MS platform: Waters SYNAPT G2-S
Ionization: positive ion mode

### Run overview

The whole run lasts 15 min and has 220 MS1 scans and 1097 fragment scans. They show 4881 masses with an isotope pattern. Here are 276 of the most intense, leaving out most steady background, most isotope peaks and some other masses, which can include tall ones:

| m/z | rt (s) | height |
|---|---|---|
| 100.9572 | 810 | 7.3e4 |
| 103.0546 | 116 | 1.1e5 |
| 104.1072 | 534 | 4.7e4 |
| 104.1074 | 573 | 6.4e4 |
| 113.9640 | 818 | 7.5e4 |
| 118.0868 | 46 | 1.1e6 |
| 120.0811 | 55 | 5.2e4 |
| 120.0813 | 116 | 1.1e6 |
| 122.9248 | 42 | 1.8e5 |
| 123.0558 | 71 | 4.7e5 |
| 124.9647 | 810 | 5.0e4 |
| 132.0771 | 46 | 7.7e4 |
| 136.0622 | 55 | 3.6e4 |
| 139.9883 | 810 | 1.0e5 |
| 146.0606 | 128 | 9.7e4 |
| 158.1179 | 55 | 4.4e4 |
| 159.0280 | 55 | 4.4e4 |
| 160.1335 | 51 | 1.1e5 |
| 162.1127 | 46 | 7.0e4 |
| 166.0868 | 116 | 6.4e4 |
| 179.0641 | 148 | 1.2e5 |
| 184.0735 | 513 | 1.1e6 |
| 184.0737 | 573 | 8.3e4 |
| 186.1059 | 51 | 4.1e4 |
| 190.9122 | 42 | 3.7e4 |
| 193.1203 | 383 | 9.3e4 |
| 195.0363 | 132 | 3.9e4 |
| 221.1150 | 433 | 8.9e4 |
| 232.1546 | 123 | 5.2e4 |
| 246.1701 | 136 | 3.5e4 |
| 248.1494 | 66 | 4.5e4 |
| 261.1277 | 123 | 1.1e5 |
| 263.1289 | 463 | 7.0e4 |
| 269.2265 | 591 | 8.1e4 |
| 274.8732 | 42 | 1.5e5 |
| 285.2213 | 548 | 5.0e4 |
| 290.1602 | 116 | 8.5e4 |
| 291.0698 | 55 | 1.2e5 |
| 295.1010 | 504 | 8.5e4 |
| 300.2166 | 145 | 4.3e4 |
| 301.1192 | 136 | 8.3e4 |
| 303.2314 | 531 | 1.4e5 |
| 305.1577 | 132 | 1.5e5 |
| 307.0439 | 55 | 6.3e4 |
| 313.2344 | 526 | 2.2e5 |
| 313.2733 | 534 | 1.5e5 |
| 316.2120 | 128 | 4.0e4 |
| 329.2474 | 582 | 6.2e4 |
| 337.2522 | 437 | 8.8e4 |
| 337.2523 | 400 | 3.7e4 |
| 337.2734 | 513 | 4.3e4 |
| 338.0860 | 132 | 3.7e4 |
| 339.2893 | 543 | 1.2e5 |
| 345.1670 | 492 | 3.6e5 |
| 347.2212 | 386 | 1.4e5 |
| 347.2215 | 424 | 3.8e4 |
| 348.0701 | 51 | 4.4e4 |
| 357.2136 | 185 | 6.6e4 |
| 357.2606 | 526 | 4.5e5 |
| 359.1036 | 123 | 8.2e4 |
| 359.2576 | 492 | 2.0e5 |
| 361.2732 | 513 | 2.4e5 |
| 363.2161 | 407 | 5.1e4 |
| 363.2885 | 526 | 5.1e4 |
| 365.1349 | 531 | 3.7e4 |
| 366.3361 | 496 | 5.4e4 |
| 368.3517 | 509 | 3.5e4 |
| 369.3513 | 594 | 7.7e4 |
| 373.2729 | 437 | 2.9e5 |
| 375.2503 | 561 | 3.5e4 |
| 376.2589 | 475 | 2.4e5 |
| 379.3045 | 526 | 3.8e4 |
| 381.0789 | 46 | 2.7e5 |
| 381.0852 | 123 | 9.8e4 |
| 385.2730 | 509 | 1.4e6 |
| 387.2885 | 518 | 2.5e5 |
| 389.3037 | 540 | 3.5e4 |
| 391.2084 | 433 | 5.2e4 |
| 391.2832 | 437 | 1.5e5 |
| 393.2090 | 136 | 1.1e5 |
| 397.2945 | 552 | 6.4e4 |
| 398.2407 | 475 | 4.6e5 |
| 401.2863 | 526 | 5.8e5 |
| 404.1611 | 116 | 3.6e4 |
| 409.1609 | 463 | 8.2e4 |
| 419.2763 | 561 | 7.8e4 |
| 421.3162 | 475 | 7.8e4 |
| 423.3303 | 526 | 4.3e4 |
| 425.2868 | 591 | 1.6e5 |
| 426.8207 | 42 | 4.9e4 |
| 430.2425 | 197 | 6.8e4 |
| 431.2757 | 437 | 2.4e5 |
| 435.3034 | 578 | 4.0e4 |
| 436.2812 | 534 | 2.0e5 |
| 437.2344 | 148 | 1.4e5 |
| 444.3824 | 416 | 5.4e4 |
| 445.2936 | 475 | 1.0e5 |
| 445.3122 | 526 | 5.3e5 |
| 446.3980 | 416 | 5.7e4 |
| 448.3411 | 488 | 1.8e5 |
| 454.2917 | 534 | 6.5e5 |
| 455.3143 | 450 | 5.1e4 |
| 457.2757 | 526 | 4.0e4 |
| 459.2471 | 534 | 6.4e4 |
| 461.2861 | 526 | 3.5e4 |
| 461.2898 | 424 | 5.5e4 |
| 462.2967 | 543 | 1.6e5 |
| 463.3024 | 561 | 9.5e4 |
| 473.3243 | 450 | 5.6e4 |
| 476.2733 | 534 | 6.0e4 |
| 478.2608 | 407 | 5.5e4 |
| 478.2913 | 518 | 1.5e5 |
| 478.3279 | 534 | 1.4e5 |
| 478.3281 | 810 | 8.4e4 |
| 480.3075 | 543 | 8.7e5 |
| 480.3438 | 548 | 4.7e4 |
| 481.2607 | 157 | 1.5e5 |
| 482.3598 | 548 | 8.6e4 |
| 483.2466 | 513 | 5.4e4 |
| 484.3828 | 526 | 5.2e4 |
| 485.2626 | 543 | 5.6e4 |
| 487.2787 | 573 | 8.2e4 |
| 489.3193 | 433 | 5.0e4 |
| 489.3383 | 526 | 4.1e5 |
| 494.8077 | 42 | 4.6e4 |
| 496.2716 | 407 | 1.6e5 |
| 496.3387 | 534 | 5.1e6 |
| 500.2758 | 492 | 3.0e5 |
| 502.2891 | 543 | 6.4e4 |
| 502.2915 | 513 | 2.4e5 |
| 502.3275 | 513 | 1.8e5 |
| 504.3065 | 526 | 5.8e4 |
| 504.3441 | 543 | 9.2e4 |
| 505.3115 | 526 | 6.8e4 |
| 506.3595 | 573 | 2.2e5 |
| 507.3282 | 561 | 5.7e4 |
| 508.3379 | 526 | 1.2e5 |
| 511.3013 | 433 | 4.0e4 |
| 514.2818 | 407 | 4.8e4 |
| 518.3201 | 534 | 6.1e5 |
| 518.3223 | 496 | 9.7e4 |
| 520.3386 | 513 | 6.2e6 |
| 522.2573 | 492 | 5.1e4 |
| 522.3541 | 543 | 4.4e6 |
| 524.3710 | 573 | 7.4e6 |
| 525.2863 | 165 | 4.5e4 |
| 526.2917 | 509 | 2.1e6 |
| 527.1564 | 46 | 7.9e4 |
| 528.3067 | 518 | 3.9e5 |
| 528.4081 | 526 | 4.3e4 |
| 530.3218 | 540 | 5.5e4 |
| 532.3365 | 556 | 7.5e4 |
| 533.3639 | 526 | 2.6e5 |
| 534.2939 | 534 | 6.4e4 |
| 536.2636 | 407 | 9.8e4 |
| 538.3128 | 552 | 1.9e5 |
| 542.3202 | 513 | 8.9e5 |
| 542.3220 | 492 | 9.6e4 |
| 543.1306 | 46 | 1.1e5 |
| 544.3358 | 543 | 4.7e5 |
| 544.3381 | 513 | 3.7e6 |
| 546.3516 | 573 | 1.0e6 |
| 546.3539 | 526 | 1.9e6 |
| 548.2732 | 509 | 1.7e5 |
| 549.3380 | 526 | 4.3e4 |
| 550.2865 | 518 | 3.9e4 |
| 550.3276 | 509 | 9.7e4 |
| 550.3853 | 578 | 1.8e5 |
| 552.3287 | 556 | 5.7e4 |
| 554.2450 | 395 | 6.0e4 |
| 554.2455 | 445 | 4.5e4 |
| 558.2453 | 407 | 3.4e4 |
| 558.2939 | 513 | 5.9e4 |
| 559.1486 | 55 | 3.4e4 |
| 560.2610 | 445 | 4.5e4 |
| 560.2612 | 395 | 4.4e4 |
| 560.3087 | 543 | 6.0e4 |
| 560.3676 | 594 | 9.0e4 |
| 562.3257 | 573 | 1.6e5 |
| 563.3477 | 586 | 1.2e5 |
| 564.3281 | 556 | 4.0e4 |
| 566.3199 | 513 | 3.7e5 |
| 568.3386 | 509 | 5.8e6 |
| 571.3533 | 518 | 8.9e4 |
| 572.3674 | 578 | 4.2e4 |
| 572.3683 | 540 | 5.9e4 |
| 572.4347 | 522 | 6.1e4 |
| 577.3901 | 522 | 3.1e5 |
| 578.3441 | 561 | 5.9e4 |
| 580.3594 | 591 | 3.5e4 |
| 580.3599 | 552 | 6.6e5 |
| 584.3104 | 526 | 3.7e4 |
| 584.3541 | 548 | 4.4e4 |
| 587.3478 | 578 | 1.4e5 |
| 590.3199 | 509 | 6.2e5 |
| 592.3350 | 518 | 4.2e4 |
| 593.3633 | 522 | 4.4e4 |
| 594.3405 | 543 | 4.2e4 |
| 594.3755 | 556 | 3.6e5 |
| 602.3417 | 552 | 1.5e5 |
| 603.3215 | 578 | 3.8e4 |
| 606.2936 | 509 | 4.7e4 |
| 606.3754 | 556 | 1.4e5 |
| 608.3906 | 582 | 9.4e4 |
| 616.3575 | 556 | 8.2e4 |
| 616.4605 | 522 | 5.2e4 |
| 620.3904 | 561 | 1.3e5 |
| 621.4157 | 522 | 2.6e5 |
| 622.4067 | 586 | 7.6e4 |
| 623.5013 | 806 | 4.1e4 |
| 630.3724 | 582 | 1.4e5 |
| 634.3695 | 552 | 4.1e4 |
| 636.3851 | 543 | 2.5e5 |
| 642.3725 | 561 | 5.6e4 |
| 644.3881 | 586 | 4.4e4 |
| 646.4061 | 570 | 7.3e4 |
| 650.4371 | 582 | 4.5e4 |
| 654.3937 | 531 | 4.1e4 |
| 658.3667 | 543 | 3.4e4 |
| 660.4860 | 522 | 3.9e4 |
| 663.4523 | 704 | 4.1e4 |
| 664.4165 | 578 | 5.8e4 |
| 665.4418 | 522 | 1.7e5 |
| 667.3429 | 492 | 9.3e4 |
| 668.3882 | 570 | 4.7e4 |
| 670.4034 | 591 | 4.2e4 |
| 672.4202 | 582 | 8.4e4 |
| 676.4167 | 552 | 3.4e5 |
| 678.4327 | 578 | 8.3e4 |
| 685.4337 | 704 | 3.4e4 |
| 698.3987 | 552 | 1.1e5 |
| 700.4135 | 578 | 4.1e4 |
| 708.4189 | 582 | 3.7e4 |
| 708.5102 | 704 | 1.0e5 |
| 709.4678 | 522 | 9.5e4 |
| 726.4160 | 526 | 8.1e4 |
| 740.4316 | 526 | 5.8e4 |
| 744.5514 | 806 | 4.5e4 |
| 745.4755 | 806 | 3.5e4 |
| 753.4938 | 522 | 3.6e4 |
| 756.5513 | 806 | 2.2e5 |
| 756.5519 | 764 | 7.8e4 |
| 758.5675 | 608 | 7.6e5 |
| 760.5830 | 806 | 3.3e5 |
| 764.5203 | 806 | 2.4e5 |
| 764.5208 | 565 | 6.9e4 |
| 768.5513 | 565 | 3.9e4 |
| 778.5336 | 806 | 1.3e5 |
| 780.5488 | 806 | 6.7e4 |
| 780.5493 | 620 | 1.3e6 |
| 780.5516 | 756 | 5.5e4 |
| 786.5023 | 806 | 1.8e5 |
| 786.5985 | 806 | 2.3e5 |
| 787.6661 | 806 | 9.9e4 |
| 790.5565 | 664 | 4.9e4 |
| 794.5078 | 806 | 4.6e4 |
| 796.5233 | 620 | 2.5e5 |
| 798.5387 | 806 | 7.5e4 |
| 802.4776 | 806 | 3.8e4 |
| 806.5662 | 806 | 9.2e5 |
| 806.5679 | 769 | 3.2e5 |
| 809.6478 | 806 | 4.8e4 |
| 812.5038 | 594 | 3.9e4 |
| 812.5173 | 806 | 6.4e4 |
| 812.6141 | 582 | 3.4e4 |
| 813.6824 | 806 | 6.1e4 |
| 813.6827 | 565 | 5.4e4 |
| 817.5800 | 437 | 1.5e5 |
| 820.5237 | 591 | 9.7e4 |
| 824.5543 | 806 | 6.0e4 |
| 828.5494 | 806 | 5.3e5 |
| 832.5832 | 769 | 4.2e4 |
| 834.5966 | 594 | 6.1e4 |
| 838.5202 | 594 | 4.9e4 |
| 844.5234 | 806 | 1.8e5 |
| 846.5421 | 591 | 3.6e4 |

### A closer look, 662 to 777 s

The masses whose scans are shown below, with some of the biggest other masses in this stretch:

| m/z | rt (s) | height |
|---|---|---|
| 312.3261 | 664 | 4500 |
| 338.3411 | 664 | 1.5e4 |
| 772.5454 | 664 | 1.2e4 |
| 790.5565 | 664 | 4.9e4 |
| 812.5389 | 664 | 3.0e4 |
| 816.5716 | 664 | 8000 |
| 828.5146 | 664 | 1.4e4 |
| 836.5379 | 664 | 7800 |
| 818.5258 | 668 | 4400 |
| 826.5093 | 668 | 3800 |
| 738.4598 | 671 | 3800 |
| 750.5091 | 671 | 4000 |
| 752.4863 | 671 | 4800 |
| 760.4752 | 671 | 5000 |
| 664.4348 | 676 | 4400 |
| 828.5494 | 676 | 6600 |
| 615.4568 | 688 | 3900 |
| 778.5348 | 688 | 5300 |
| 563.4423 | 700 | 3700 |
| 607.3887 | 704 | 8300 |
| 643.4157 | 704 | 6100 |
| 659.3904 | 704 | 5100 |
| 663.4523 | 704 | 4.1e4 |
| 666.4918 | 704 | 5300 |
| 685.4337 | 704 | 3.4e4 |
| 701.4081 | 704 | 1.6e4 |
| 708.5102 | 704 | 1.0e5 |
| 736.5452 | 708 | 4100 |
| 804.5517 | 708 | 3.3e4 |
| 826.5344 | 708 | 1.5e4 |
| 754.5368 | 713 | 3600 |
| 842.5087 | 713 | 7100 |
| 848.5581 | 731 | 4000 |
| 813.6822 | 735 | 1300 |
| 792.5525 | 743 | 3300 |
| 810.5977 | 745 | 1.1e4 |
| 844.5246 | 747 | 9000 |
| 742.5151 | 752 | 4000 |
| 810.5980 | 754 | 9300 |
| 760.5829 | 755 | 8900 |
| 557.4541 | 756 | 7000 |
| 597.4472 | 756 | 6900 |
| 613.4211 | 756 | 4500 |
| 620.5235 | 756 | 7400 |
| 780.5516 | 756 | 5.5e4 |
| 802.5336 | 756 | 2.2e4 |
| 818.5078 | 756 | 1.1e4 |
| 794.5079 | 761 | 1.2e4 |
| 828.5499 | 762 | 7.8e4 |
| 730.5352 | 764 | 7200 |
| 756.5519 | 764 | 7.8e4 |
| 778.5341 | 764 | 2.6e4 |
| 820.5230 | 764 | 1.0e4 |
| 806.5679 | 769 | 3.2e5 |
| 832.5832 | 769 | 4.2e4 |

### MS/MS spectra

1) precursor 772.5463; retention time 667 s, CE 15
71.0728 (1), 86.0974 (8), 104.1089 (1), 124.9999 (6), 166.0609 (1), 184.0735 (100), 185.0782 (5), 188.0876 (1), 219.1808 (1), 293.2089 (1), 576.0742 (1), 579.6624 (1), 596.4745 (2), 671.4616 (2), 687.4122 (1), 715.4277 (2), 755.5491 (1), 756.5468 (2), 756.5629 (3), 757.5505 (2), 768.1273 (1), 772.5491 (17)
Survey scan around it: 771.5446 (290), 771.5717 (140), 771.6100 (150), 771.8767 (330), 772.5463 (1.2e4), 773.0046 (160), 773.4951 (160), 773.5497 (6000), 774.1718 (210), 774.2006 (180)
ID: Likely the lipid PC 34:3;O (C42H78NO9P, [M+H]+). Estimated probability 0.86.
Fragment ions: 86.0974: C5H12N+; 124.9999: C2H6O4P+; 184.0735: C5H15NO4P+; 772.5491: C42H79NO9P+ precursor

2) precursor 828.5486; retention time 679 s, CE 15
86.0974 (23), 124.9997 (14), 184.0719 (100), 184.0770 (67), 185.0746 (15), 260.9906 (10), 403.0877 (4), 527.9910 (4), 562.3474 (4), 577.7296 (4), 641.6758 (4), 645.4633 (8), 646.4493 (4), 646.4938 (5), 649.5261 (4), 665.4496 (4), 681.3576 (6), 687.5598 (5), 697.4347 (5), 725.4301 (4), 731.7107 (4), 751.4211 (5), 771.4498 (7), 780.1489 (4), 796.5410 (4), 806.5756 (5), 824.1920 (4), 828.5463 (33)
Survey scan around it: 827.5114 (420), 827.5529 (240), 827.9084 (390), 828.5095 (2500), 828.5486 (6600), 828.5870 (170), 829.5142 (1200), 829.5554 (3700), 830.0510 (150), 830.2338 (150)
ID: Ion formula probably C48H79NO8P+. This scan alone may not settle the call.

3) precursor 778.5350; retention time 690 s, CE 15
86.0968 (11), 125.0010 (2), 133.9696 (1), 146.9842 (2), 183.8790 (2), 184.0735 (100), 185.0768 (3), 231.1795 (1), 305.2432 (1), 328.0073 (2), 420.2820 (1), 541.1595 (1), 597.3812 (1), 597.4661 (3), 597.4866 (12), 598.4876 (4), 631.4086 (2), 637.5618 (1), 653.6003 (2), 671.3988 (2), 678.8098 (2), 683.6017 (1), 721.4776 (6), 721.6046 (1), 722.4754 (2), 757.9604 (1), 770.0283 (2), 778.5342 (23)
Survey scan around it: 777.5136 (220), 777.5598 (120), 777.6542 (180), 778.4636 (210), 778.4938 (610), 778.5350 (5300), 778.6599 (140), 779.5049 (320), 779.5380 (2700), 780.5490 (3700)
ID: phosphatidylcholine; PC 36:6; C44H76NO8P; [M+H]+. Only the total of carbons and double bonds is known.
Fragment ions: 86.0968: C5H12N+; 184.0735: C5H15NO4P+; 597.4866: C32H70O7P+; 778.5342: C44H77NO8P+ precursor

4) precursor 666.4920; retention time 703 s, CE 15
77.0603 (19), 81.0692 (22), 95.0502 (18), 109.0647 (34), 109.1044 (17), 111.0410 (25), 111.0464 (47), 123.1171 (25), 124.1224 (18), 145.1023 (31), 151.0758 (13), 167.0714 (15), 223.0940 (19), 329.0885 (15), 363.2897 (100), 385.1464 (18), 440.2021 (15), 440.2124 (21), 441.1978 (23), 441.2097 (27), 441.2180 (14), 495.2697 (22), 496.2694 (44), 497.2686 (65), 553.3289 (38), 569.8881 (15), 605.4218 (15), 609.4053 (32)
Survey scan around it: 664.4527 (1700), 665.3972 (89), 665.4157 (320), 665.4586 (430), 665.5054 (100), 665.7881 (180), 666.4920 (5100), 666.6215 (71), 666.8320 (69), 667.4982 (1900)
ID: No confident match or formula.

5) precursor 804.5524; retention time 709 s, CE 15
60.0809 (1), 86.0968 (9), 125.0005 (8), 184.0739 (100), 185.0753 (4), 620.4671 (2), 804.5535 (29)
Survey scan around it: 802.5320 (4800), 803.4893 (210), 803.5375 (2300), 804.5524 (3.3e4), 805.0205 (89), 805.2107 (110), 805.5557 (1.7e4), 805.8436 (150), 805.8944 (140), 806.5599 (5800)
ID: Fragments are those of a phosphatidylcholine. Mass fits PC 38:7, C46H78NO8P, as [M+H]+.
Fragment ions: 86.0968: C5H12N+; 125.0005: C2H6O4P+; 184.0739: C5H15NO4P+; 804.5535: C46H79NO8P+ precursor

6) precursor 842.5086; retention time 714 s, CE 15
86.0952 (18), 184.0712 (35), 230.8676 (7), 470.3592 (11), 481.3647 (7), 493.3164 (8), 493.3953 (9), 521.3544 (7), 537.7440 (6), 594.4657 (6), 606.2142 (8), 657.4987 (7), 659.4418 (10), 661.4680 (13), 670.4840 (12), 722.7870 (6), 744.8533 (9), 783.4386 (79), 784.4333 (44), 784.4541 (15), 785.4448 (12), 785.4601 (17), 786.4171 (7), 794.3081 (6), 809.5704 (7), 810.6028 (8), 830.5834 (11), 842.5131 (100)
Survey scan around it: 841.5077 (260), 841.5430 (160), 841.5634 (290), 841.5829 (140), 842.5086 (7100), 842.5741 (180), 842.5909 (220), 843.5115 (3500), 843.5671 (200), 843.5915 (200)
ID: Elutes with scan 5, and together they fit one molecule, C46H78NO8P, as [M+H]+ there and [M+K]+ here. Likely the lipid PC 38:7 (C46H78NO8P, [M+K]+). Another ion of the same compound would help confirm this. Estimated probability 0.85.
Fragment ions: 659.4418: C34H69KO7P+; 783.4386: C43H69KO8P+ (C3H9N lost); 784.4333: C42H68KNO8P+ (C4H10 lost); 842.5131: C46H78KNO8P+ precursor

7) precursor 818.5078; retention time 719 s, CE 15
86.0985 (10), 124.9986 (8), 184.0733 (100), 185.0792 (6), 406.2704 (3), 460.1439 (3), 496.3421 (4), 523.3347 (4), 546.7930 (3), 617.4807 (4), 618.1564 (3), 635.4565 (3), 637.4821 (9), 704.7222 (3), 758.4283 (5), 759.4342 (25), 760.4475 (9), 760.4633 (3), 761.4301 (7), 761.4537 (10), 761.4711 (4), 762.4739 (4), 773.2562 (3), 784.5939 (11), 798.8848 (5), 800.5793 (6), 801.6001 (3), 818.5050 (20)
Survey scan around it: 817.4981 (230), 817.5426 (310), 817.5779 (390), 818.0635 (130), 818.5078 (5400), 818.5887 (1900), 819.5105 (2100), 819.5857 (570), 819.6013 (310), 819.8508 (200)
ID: [M+K]+ of PC 36:5, C44H78NO8P. Another ion of the same compound would help confirm this. Estimated probability 0.93.
Fragment ions: 761.4537: C41H71KO8P+ (C3H7N lost); 818.5050: C44H78KNO8P+ precursor

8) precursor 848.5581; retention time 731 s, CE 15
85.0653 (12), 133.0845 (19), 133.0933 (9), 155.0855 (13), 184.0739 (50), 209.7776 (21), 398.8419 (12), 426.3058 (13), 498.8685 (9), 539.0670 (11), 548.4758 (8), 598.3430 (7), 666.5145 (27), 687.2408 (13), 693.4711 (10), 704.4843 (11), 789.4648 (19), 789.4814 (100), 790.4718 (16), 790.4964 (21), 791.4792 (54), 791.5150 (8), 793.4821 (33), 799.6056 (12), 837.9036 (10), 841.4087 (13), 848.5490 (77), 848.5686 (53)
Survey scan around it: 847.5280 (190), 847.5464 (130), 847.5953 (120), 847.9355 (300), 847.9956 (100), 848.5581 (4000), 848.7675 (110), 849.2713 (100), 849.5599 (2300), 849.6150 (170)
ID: Unassigned.

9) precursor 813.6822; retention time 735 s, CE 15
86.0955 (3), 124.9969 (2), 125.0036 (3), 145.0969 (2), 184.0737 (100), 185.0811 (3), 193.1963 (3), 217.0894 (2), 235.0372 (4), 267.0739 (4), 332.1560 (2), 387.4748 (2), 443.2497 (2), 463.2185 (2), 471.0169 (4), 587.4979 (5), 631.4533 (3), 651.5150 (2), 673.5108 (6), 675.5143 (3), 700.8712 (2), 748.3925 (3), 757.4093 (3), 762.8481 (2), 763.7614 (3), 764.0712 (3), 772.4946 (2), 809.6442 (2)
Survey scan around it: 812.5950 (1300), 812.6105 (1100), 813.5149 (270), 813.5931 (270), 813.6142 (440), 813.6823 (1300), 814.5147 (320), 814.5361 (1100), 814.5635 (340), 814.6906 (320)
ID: Likely formula C47H93N2O6P ([M+H]+, ion C47H94N2O6P+). Estimated probability 0.76. Likely class: Sphingolipids. The spectrum may be mixed.
Fragment ions: 184.0737: C5H15NO4P+; 235.0372: C8H12O6P+

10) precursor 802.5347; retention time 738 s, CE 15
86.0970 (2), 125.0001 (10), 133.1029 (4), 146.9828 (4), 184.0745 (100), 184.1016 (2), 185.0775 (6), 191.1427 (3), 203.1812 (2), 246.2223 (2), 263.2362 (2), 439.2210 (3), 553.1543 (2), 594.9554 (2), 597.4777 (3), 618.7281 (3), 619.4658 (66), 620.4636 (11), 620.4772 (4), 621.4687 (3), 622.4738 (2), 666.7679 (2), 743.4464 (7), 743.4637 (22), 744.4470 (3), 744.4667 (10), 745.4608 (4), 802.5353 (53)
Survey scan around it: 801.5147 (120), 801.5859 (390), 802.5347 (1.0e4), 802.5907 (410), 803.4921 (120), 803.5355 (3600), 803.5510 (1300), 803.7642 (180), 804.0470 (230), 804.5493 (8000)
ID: This mass peaks at the same time as that of scan 7, and the two masses fit one molecule, C44H78NO8P, as [M+K]+ there and [M+Na]+ here. The ion is then C44H78NNaO8P+.
Fragment ions: 146.9828: C2H5NaO4P+; 620.4636: C31H68NNaO7P+; 743.4637: C41H69NaO8P+ (C3H9N lost); 802.5353: C44H78NNaO8P+ precursor

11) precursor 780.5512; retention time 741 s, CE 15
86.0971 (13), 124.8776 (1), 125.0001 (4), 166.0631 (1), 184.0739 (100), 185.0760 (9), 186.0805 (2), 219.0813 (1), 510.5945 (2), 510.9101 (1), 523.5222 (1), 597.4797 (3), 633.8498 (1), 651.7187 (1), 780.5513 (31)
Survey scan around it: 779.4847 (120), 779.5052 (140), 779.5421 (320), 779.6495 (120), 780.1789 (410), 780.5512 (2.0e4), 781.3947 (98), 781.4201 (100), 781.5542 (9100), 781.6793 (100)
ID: This mass peaks at the same time as that of scan 7, and the two masses fit one molecule, C44H78NO8P, as [M+K]+ there and [M+H]+ here. PC 36:5, C44H78NO8P, [M+H]+; phosphatidylcholine by its class-specific fragments.
Fragment ions: 86.0971: C5H12N+; 125.0001: C2H6O4P+; 184.0739: C5H15NO4P+; 780.5513: C44H79NO8P+ precursor

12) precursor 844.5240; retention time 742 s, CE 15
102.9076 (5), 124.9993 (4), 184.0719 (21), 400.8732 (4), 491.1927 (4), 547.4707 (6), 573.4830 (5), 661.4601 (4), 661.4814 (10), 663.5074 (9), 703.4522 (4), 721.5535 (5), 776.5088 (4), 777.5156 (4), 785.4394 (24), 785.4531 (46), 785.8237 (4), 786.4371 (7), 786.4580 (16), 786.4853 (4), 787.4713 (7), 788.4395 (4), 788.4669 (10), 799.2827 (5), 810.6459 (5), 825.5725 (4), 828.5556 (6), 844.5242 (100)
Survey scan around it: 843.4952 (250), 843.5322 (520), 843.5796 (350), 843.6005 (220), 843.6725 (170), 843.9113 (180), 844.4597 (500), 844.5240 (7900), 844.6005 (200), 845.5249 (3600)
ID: A weak lead: PC 38:6, C46H80NO8P, [M+K]+. Another ion of the same compound would help confirm this. Estimated probability 0.67.
Fragment ions: 124.9993: C2H6O4P+; 785.4531: C43H71KO8P+ (C3H9N lost); 786.4853: C43H74KNO7P+ (C3H6O lost); 787.4713: C43H73KO8P+ (C3H7N lost); 788.4669: C42H72KNO8P+ (C4H8 lost); 844.5242: C46H80KNO8P+ precursor

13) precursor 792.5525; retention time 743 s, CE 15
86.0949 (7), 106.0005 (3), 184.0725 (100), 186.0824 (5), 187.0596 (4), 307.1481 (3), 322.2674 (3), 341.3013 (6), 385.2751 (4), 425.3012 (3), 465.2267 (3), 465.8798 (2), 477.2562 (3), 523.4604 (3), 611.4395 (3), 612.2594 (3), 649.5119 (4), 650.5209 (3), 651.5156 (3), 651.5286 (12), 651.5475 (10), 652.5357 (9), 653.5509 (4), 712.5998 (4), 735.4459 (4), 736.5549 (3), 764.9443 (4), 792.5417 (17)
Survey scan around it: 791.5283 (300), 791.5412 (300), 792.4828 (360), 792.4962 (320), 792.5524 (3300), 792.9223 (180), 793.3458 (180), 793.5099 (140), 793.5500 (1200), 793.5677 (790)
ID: Ion formula probably C45H79NO8P+. This scan alone may not settle the call.

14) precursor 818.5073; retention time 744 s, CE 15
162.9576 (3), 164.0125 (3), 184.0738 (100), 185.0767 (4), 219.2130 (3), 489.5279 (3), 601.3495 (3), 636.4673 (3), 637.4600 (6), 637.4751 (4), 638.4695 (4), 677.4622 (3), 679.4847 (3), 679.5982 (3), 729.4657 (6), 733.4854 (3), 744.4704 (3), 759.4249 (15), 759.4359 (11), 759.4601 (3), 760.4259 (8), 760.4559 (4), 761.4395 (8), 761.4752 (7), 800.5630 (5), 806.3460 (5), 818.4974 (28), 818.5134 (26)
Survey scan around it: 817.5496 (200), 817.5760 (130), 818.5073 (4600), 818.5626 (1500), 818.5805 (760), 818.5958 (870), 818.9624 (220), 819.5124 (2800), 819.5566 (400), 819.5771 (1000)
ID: [M+K]+ of PC 36:5, C44H78NO8P. Another ion of the same compound would help confirm this. Estimated probability 0.92.
Fragment ions: 729.4657: C41H71KO6P+ (C3H7NO2 lost); 759.4359: C41H69KO8P+ (C3H9N lost); 818.5134: C44H78KNO8P+ precursor

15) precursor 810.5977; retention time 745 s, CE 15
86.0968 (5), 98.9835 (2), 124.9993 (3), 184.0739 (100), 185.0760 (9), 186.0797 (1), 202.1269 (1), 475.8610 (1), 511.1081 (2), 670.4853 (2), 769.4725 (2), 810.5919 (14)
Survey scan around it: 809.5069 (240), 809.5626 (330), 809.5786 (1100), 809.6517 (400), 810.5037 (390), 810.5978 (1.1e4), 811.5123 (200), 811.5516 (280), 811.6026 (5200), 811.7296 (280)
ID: PC 38:4, C46H84NO8P, [M+H]+; phosphatidylcholine by its class-specific fragments.
Fragment ions: 86.0968: C5H12N+; 184.0739: C5H15NO4P+

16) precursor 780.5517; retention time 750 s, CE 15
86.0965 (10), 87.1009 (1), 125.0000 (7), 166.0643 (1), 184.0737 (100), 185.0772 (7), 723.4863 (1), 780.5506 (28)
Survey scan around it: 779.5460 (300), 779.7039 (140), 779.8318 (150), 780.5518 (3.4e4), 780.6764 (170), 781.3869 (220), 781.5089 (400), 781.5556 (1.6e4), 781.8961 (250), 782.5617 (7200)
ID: This mass peaks at the same time as that of scan 7, and together they fit one molecule, C44H78NO8P, as [M+K]+ there and [M+H]+ here. [M+H]+ of PC 36:5, C44H78NO8P (rule-based lipid annotation). Only the total of carbons and double bonds is known.
Fragment ions: 86.0965: C5H12N+; 125.0000: C2H6O4P+; 184.0737: C5H15NO4P+; 780.5506: C44H79NO8P+ precursor

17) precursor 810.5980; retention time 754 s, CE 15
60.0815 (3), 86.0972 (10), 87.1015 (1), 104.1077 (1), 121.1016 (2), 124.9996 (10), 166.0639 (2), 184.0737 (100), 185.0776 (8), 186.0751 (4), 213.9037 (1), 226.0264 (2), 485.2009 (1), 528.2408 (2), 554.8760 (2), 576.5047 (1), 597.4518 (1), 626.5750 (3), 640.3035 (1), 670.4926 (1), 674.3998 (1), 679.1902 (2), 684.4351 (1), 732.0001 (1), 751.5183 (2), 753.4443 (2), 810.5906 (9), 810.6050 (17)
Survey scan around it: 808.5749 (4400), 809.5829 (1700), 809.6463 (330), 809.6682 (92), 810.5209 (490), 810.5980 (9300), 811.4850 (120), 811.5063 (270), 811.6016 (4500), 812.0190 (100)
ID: PC 38:4, C46H84NO8P, [M+H]+; phosphatidylcholine by its class-specific fragments. Only the total of carbons and double bonds is known.
Fragment ions: 86.0972: C5H12N+; 124.9996: C2H6O4P+; 184.0737: C5H15NO4P+; 810.6050: C46H85NO8P+ precursor

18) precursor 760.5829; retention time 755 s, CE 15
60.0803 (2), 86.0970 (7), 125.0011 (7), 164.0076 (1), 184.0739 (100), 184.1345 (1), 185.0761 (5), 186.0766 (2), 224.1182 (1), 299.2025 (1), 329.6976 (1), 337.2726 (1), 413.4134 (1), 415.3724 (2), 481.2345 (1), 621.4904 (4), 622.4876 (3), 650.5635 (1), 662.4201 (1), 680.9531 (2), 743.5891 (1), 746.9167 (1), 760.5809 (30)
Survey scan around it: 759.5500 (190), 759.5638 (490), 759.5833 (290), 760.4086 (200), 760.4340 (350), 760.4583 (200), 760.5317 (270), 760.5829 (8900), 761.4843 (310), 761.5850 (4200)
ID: PC 34:1, C42H82NO8P, [M+H]+; phosphatidylcholine by its class-specific fragments. Sum composition; the individual chains are not resolved.
Fragment ions: 86.0970: C5H12N+; 125.0011: C2H6O4P+; 184.0739: C5H15NO4P+; 760.5809: C42H83NO8P+ precursor

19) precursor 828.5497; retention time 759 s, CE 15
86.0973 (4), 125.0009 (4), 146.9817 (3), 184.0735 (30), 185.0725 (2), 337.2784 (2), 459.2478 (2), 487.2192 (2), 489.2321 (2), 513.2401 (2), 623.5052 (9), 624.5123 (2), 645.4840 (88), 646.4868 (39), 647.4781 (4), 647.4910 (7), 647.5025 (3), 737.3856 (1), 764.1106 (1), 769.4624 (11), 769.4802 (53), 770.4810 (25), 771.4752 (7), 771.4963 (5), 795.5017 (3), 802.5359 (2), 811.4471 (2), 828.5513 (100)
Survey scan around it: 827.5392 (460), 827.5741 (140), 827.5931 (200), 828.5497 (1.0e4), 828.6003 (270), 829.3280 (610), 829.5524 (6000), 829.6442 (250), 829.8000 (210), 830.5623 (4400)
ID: The ion is C46H80NNaO8P+. Estimated probability 0.98. Likely class: Glycerophospholipids.
Fragment ions: 86.0973: C5H12N+; 645.4840: C34H71NaO7P+; 647.4781: C37H69NaO5P+; 769.4802: C43H71NaO8P+ (C3H9N lost); 771.4963: C43H73NaO8P+ (C3H7N lost); 828.5513: C46H80NNaO8P+ precursor

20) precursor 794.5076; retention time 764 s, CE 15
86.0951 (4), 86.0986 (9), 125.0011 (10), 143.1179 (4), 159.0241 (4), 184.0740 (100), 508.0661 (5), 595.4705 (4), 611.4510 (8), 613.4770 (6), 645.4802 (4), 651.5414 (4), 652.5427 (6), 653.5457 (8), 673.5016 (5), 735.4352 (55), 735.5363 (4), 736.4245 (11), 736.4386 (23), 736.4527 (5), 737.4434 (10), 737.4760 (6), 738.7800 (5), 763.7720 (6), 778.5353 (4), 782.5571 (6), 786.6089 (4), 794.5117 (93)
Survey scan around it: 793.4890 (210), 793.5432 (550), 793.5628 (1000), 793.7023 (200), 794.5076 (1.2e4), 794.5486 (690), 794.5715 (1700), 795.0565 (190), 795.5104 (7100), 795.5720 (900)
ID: Likely the lipid PC 34:3 (C42H78NO8P, [M+K]+). Another ion of the same compound would help confirm this. Estimated probability 0.86.
Fragment ions: 645.4802: C38H71KO3P+; 794.5117: C42H78KNO8P+ precursor

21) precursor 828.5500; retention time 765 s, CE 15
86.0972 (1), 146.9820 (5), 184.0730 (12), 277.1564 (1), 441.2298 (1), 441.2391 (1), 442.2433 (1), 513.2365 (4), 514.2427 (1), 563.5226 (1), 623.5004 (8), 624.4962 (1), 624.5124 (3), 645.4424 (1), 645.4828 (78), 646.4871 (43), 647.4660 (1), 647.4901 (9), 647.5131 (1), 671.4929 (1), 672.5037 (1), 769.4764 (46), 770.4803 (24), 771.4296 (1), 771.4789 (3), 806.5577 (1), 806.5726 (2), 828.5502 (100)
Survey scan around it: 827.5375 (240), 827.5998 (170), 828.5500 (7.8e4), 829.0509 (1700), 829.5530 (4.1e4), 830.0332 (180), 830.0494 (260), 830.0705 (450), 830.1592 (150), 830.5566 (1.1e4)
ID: The ion is C46H80NNaO8P+. Estimated probability 0.98. Likely class: Glycerophospholipids.
Fragment ions: 146.9820: C2H5NaO4P+; 828.5502: C46H80NNaO8P+ precursor

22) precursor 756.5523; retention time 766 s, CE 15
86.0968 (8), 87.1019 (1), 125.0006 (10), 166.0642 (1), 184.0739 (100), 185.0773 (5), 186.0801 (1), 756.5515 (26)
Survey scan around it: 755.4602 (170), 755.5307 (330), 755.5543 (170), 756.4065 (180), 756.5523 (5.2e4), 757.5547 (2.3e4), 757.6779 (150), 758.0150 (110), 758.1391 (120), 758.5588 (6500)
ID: Appears at about the same time as scan 20, and together they fit one molecule, C42H78NO8P, as [M+K]+ there and [M+H]+ here. [M+H]+ of PC 34:3, C42H78NO8P (rule-based lipid annotation). Sum composition; the individual chains are not resolved.
Fragment ions: 86.0968: C5H12N+; 125.0006: C2H6O4P+; 184.0739: C5H15NO4P+; 756.5515: C42H79NO8P+ precursor

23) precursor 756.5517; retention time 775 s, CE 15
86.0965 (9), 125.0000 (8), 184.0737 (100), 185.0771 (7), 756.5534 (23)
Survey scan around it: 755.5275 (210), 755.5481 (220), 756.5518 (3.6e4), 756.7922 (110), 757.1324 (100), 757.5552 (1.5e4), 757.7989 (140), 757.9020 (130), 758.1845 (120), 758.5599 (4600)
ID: Elutes with scan 20, and together they fit one molecule, C42H78NO8P, as [M+K]+ there and [M+H]+ here. So this ion is probably C42H79NO8P+.
Fragment ions: 86.0965: C5H12N+; 125.0000: C2H6O4P+; 184.0737: C5H15NO4P+; 756.5534: C42H79NO8P+ precursor

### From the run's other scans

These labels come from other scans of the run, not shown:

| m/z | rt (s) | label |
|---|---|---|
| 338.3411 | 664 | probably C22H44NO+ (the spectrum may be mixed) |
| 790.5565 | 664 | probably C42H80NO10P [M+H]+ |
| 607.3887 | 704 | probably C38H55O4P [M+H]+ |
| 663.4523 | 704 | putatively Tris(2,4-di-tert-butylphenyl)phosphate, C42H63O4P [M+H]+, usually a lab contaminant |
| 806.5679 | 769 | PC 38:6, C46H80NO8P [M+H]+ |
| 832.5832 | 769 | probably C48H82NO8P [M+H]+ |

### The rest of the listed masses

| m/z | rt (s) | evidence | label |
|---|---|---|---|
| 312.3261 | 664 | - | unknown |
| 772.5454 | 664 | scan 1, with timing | likely PC 34:3;O, C42H78NO9P [M+H]+, though it may just be [M+H-H2O]+ of the molecule that gives 790.5565 (C42H80NO10P) |
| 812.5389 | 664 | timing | probably [M+Na]+ of the molecule that gives 790.5565 (C42H80NO10P) |
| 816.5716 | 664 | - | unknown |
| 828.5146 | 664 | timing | probably [M+K]+ of the molecule that gives 790.5565 (C42H80NO10P) |
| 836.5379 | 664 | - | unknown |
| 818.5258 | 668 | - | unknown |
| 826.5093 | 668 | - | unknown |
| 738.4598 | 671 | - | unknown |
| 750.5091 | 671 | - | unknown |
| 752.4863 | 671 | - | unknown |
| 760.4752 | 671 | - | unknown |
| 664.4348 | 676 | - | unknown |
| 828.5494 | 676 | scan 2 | tentatively C48H79NO8P+ |
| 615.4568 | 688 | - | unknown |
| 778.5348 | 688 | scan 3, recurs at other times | PC 36:6, C44H76NO8P [M+H]+ (perhaps background, or a peak's tail) |
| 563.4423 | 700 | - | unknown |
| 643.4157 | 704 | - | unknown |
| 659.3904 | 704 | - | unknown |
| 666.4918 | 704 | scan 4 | unknown |
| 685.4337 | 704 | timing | probably [M+Na]+ of the molecule that gives 663.4523 (putatively Tris(2,4-di-tert-butylphenyl)phosphate), usually a lab contaminant |
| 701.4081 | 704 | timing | probably [M+K]+ of the molecule that gives 663.4523 (putatively Tris(2,4-di-tert-butylphenyl)phosphate), usually a lab contaminant |
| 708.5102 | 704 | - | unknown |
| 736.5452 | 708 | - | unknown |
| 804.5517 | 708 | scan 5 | PC 38:7, C46H78NO8P [M+H]+ |
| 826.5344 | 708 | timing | probably [M+Na]+ of the molecule that gives 804.5517 (PC 38:7) |
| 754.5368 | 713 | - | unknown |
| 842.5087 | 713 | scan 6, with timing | probably [M+K]+ of the molecule that gives 804.5517 (PC 38:7) |
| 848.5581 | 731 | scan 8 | unknown |
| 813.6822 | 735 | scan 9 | probably C47H93N2O6P [M+H]+ (the spectrum may be mixed) |
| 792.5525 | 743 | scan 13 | tentatively C45H79NO8P+ |
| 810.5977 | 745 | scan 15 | PC 38:4, C46H84NO8P [M+H]+ |
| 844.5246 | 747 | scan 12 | tentatively PC 38:6, C46H80NO8P [M+K]+ |
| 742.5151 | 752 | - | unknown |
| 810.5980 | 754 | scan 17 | PC 38:4, C46H84NO8P [M+H]+ |
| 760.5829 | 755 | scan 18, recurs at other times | PC 34:1, C42H82NO8P [M+H]+ (perhaps background, or a peak's tail) |
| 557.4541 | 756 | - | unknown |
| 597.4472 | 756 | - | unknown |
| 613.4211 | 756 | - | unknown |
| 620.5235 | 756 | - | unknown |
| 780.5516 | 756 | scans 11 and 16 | PC 36:5, C44H78NO8P [M+H]+ |
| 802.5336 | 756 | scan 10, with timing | probably [M+Na]+ of the molecule that gives 780.5516 (PC 36:5) |
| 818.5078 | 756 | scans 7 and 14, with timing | probably [M+K]+ of the molecule that gives 780.5516 (PC 36:5) |
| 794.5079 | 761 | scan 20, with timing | probably [M+K]+ of the molecule that gives 756.5519 (PC 34:3) |
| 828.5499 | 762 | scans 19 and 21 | C46H80NNaO8P+ |
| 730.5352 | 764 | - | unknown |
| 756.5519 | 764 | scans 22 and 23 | PC 34:3, C42H78NO8P [M+H]+ |
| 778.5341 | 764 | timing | probably [M+Na]+ of the molecule that gives 756.5519 (PC 34:3) |
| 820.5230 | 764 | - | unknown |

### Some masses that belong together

- At 664 s, 3 masses probably come from one molecule, C42H80NO10P: 790.5565 [M+H]+, 812.5389 [M+Na]+ and 828.5146 [M+K]+.
- At 704 s, 3 masses probably come from one molecule, putatively Tris(2,4-di-tert-butylphenyl)phosphate (C42H63O4P), usually a lab contaminant: 663.4523 [M+H]+, 685.4337 [M+Na]+ and 701.4081 [M+K]+.
- At 708 s, 3 masses probably come from one molecule, PC 38:7 (C46H78NO8P): 804.5517 [M+H]+, 826.5344 [M+Na]+ and 842.5087 [M+K]+.
- At 756 s, 3 masses probably come from one molecule, PC 36:5 (C44H78NO8P): 780.5516 [M+H]+, 802.5336 [M+Na]+ and 818.5078 [M+K]+.
- At 764 s, 3 masses probably come from one molecule, PC 34:3 (C42H78NO8P): 756.5519 [M+H]+, 778.5341 [M+Na]+ and 794.5079 [M+K]+.